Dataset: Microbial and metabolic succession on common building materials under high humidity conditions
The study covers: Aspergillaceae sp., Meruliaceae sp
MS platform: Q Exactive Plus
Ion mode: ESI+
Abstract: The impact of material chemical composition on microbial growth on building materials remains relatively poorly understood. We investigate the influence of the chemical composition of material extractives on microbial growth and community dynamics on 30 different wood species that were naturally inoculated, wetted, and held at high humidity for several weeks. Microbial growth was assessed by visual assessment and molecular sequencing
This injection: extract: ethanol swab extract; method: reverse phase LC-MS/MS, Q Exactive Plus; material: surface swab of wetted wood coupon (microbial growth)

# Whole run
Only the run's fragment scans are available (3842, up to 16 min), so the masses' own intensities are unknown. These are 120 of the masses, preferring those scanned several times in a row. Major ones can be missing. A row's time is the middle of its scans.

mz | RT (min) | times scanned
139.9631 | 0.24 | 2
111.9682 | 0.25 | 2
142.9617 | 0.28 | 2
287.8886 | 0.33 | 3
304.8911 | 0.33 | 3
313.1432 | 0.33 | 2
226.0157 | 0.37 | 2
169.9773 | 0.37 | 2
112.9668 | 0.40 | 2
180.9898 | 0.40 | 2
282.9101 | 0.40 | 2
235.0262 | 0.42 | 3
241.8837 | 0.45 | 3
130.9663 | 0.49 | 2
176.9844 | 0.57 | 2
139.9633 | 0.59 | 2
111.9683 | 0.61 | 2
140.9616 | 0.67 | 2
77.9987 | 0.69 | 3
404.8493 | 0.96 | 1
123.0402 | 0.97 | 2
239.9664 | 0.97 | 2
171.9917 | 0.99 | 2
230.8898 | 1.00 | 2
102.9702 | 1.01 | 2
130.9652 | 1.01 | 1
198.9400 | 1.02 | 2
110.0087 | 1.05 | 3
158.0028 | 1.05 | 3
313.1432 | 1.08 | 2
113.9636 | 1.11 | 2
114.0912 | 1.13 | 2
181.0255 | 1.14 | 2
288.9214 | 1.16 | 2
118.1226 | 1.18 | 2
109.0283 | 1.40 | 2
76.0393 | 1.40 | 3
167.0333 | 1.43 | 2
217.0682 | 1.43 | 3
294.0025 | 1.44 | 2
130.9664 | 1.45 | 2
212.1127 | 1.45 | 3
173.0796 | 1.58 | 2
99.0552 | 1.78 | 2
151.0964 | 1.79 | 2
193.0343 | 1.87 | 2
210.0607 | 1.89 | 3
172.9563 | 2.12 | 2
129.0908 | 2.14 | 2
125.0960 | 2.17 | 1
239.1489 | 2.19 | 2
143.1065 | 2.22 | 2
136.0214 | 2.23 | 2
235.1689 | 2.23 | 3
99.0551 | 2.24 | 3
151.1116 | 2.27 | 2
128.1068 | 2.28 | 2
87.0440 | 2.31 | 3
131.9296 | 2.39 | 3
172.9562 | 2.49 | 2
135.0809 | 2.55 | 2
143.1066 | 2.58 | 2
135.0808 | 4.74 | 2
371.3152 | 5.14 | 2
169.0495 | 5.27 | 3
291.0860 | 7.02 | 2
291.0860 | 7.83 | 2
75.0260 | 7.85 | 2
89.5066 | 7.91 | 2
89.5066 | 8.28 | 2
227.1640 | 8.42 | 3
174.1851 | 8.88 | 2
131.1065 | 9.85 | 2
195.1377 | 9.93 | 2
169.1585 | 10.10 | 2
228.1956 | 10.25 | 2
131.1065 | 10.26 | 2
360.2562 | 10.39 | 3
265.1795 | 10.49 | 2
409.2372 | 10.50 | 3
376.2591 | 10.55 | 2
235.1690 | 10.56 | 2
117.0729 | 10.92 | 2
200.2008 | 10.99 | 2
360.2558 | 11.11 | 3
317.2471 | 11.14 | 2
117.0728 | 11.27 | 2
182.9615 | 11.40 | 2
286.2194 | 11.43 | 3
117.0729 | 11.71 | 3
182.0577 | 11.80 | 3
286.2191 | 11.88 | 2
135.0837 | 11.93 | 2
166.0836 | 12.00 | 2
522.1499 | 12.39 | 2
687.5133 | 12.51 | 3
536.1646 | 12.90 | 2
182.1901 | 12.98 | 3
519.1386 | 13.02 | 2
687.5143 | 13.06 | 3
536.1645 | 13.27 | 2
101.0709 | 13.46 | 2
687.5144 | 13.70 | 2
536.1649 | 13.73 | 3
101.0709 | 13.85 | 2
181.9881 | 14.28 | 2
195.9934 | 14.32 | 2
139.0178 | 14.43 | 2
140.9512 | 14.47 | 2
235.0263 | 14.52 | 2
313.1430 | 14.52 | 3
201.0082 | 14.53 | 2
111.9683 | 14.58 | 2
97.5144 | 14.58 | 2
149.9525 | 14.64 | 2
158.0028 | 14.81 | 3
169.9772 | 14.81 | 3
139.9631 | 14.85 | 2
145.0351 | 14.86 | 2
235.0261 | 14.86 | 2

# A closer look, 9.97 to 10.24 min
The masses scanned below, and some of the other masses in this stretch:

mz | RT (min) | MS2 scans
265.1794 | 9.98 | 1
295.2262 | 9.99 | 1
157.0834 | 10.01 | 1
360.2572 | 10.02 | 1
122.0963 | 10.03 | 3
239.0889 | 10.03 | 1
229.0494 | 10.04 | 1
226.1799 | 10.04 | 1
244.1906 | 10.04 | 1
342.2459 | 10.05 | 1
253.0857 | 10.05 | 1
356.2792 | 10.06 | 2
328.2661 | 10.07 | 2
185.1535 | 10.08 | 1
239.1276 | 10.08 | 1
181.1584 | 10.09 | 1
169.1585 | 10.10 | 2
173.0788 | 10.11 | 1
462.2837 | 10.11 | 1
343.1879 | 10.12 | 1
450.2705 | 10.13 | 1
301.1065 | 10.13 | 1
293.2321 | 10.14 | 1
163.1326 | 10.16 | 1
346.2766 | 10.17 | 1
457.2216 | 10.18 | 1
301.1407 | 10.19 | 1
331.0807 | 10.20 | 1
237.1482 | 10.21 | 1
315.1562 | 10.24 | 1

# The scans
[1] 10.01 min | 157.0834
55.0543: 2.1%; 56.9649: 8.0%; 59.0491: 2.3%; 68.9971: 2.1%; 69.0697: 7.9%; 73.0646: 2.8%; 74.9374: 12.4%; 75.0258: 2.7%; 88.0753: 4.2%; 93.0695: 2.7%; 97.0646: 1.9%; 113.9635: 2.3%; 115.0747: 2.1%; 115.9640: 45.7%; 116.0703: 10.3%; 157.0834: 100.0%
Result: The ion is C6H14NaO3+. This ion alone may not settle the call.

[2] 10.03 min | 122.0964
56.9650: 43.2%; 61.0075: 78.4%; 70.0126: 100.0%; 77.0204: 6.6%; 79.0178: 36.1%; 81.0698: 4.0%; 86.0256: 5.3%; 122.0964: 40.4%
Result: Tentative composition C8H12N+. This ion alone may not settle the call. Much of the strong signal is not assigned to this ion.

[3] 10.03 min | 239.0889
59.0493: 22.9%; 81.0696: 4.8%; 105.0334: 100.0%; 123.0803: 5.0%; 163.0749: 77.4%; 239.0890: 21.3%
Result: Tentatively Lactone G (AA-DEG), O=C1CCCCC(=O)OCCOCCO1 (C10H16O5, [M+Na]+). This ion alone may not settle the call. (p = 0.63).
Annotated peaks:
  m/z 239.0890 precursor
  m/z 163.0749 C10H11O2+
  m/z 123.0803 C8H11O+
  m/z 105.0334 C7H5O+
  m/z 81.0696 C6H9+
  m/z 59.0493 C3H7O+

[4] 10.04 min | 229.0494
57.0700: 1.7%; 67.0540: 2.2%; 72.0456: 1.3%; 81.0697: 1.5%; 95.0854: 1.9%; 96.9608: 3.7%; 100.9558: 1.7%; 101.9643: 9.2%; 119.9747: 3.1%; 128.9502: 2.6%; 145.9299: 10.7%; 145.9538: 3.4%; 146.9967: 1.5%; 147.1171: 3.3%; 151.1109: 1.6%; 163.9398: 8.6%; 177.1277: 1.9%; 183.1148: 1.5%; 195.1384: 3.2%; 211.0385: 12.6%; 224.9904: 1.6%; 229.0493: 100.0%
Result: Tentative composition C13H9O4+.

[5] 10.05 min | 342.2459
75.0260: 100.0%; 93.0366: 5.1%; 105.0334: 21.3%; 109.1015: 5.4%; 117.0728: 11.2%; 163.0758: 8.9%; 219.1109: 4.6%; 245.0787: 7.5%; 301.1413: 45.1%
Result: Tentative composition C19H36NO2S+. This ion alone may not settle the call. (p = 0.60).
Annotated peaks:
  m/z 163.0758 C10H11O2+
  m/z 117.0728 C6H13S+
  m/z 109.1015 C8H13+
  m/z 105.0334 C7H5O+
  m/z 93.0366 C3H9OS+
  m/z 75.0260 C3H7S+

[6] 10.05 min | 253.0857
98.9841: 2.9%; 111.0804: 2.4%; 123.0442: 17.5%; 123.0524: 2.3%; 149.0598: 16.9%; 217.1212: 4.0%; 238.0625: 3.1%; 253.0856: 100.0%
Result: Tentative composition C16H13O3+. (p = 0.81).
Annotated peaks:
  m/z 253.0856 precursor
  m/z 238.0625 C15H10O3+•
  m/z 149.0598 C9H9O2+
  m/z 123.0442 C7H7O2+

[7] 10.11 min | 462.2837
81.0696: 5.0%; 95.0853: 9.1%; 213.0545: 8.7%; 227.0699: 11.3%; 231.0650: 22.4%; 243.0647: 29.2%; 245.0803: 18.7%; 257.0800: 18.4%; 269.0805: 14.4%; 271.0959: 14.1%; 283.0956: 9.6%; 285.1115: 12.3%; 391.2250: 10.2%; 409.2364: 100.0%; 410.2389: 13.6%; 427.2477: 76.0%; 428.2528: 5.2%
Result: Likely formula C26H36O6 ([M+NH4]+, ion C26H40NO6+). (p = 0.99).
Annotated peaks:
  m/z 427.2477 C26H35O5+ loss of H2O + NH3
  m/z 409.2364 C26H33O4+ loss of 2 H2O + NH3
  m/z 391.2250 C26H31O3+
  m/z 245.0803 C14H13O4+
  m/z 243.0647 C14H11O4+
  m/z 231.0650 C13H11O4+
  m/z 227.0699 C14H11O3+
  m/z 213.0545 C13H9O3+
  m/z 95.0853 C7H11+
  m/z 81.0696 C6H9+

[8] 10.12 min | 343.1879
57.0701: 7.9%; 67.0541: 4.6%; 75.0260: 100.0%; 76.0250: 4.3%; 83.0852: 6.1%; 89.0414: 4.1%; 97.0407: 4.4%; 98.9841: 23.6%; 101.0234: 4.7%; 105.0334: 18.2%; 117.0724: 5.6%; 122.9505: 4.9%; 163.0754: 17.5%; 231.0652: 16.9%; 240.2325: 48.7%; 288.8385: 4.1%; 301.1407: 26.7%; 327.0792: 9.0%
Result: Tentative composition C19H28NaO4+. This ion alone may not settle the call. Much of the strong signal is not assigned to this ion.

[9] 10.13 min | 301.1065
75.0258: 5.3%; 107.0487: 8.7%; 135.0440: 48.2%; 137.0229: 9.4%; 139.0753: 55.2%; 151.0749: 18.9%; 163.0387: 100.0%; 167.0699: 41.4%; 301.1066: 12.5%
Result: [M+H]+ of C17H16O5; a weak lead is 3-(3,4-dimethoxyphenyl)-7-hydroxy-2,3-dihydrochromen-4-one, COc1ccc(C2COc3cc(O)ccc3C2=O)cc1OC or something close to it. (p = 0.51). Likely class: Isoflavonoids.
Annotated peaks:
  m/z 301.1066 precursor
  m/z 167.0699 C9H11O3+
  m/z 163.0387 C9H7O3+
  m/z 151.0749 C9H11O2+
  m/z 139.0753 C8H11O2+
  m/z 137.0229 C7H5O3+
  m/z 135.0440 C8H7O2+
  m/z 107.0487 C7H7O+
Ranked candidates for C17H16O5 [M+H]+:
  3-(3,4-dimethoxyphenyl)-7-hydroxy-2,3-dihydrochromen-4-one, COc1ccc(C2COc3cc(O)ccc3C2=O)cc1OC: 15%
  COc1ccc(C2COc3cc(O)ccc3C2=O)c(OC)c1: 5%
  not listed: 80%

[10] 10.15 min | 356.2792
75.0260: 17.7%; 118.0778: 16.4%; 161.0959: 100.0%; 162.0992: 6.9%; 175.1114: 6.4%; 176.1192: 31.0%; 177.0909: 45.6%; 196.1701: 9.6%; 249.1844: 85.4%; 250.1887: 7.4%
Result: Tentatively 1,4-bis(2-tert-butylperoxypropan-2-yl)benzene, CC(C)(C)OOC(C)(C)c1ccc(C(C)(C)OOC(C)(C)C)cc1 (C20H34O4, [M+NH4]+). (p = 0.56).
Annotated peaks:
  m/z 196.1701 C12H22NO+
  m/z 177.0909 C11H13O2+
  m/z 176.1192 C12H16O+•
  m/z 175.1114 C12H15O+
  m/z 161.0959 C11H13O+
  m/z 118.0778 C9H10+•
Ranked candidates for C20H34O4 [M+NH4]+:
  1,4-bis(2-tert-butylperoxypropan-2-yl)benzene, CC(C)(C)OOC(C)(C)c1ccc(C(C)(C)OOC(C)(C)C)cc1: 56%
  not listed: 44%

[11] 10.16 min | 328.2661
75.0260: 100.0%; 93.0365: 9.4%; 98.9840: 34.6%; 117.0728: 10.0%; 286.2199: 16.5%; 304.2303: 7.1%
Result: Tentative composition C19H38NOS+. A better scan would help confirm this. (p = 0.80).
Annotated peaks:
  m/z 286.2199 C16H32NOS+ loss of C3H6
  m/z 117.0728 C6H13S+
  m/z 93.0365 C3H9OS+
  m/z 75.0260 C3H7S+

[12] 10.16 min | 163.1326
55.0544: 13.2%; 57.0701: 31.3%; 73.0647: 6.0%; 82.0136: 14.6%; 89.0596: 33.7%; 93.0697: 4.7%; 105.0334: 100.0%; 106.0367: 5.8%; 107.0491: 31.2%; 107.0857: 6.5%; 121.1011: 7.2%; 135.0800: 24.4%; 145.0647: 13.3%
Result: Likely formula C8H18O3 ([M+H]+, ion C8H19O3+). Much of the strong signal is not assigned to this ion.

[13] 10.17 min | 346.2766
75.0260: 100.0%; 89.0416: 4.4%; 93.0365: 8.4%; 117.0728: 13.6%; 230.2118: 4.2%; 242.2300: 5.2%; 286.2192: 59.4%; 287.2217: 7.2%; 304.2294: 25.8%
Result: Tentative composition C19H40NO2S+. This ion alone may not settle the call. (p = 0.68).
Annotated peaks:
  m/z 304.2294 C16H34NO2S+ loss of C3H6
  m/z 286.2192 C16H32NOS+ loss of C3H8O
  m/z 230.2118 C13H28NO2+
  m/z 117.0728 C6H13S+
  m/z 93.0365 C3H9OS+
  m/z 89.0416 C4H9S+
  m/z 75.0260 C3H7S+

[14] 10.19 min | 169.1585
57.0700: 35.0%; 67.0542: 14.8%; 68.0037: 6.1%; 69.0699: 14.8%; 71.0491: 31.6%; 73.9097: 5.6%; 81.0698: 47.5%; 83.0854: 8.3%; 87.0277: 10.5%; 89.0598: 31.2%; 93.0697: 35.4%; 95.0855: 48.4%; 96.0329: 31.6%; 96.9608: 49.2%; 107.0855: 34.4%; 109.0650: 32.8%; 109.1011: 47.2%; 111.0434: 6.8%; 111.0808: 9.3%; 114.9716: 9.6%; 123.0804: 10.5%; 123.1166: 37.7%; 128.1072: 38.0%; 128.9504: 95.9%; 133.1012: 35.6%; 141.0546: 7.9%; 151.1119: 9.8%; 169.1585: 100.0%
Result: Likely formula C11H20O ([M+H]+, ion C11H21O+).

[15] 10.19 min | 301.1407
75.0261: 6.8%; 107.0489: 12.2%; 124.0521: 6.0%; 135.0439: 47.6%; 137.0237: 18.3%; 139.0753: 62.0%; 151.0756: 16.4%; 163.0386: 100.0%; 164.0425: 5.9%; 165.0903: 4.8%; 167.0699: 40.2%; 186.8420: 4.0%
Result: Tentatively heptyl 3-(3,4-dihydroxyphenyl)-2-propenoate, CCCCCCCOC(=O)C=Cc1ccc(O)c(O)c1 (C16H22O4, [M+Na]+). (p = 0.66).
Annotated peaks:
  m/z 167.0699 C9H11O3+
  m/z 165.0903 C10H13O2+
  m/z 163.0386 C9H7O3+
  m/z 151.0756 C9H11O2+
  m/z 139.0753 C8H11O2+
  m/z 137.0237 C7H5O3+
  m/z 135.0439 C8H7O2+
  m/z 107.0489 C7H7O+
Ranked candidates for C16H22O4 [M+Na]+:
  heptyl 3-(3,4-dihydroxyphenyl)-2-propenoate, CCCCCCCOC(=O)C=Cc1ccc(O)c(O)c1: 66%
  not listed: 34%

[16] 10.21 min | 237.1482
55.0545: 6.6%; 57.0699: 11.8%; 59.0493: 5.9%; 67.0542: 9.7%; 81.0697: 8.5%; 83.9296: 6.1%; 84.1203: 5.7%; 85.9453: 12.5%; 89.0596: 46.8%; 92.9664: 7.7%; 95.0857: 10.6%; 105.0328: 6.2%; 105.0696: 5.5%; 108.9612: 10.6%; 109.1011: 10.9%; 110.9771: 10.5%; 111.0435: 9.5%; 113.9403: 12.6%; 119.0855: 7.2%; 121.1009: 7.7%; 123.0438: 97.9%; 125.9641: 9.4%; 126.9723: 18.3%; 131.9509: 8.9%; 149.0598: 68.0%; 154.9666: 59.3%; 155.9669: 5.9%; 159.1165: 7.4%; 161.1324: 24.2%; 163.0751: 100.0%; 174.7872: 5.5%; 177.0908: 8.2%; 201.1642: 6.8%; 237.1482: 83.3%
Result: The ion is C14H21O3+. (p = 0.98).
Annotated peaks:
  m/z 237.1482 precursor
  m/z 177.0908 C11H13O2+ loss of C3H8O
  m/z 163.0751 C10H11O2+ loss of C4H10O
  m/z 161.1324 C12H17+ loss of C2H4O3
  m/z 159.1165 C12H15+ loss of C2H6O3
  m/z 149.0598 C9H9O2+ loss of C5H12O
  m/z 123.0438 C7H7O2+
  m/z 121.1009 C9H13+
  m/z 119.0855 C9H11+
  m/z 111.0435 C6H7O2+
  m/z 109.1011 C8H13+
  m/z 105.0696 C8H9+
  m/z 105.0328 C7H5O+
  m/z 95.0857 C7H11+
  m/z 81.0697 C6H9+
  m/z 67.0542 C5H7+
  m/z 59.0493 C3H7O+
  m/z 57.0699 C4H9+
  m/z 55.0545 C4H7+

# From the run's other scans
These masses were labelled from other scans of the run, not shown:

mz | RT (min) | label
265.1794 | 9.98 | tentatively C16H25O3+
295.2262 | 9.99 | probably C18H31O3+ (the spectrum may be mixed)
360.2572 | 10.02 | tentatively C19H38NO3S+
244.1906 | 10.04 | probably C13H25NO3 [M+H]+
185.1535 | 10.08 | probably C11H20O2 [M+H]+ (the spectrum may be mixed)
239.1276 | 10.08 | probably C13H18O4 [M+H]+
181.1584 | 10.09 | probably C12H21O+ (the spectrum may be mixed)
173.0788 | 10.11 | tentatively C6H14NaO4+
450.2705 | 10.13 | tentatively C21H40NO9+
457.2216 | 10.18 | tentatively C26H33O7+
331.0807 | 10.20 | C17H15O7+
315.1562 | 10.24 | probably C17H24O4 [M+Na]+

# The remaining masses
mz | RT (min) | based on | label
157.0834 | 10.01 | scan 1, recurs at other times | probably C6H14NaO3+ (perhaps background, or a peak's tail)
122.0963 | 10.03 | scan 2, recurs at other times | tentatively C8H12N+ (the spectrum may be mixed) (perhaps background, or a peak's tail)
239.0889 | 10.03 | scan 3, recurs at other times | tentatively Lactone G (AA-DEG), C10H16O5 [M+Na]+, usually a lab contaminant (perhaps background, or a peak's tail)
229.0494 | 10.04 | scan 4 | tentatively C13H9O4+
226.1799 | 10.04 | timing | probably [M+H-H2O]+ of the molecule that gives 244.1906 (C13H25NO3)
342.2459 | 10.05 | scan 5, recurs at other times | tentatively C19H36NO2S+ (perhaps background, or a peak's tail)
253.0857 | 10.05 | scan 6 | tentatively C16H13O3+
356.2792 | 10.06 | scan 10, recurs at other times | tentatively 1,4-bis(2-tert-butylperoxypropan-2-yl)benzene, C20H34O4 [M+NH4]+, usually a lab contaminant (perhaps background, or a peak's tail)
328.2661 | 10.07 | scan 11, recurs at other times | tentatively C19H38NOS+ (perhaps background, or a peak's tail)
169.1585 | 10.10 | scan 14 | probably C11H20O [M+H]+
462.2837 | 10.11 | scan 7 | probably C26H36O6 [M+NH4]+
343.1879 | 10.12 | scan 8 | tentatively C19H28NaO4+ (the spectrum may be mixed)
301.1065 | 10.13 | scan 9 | tentatively 3-(3,4-dimethoxyphenyl)-7-hydroxy-2,3-dihydrochromen-4-one or an isomer, C17H16O5 [M+H]+
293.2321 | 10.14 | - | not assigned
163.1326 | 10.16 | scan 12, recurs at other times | probably C8H18O3 [M+H]+ (the spectrum may be mixed) (perhaps background, or a peak's tail)
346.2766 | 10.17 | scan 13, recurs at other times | tentatively C19H40NO2S+ (perhaps background, or a peak's tail)
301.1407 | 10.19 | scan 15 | tentatively heptyl 3-(3,4-dihydroxyphenyl)-2-propenoate, C16H22O4 [M+Na]+
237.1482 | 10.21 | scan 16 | C14H21O3+

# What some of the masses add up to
- At 10.04 min, 2 masses probably come from one molecule, C13H25NO3: 244.1906 [M+H]+ and 226.1799 [M+H-H2O]+.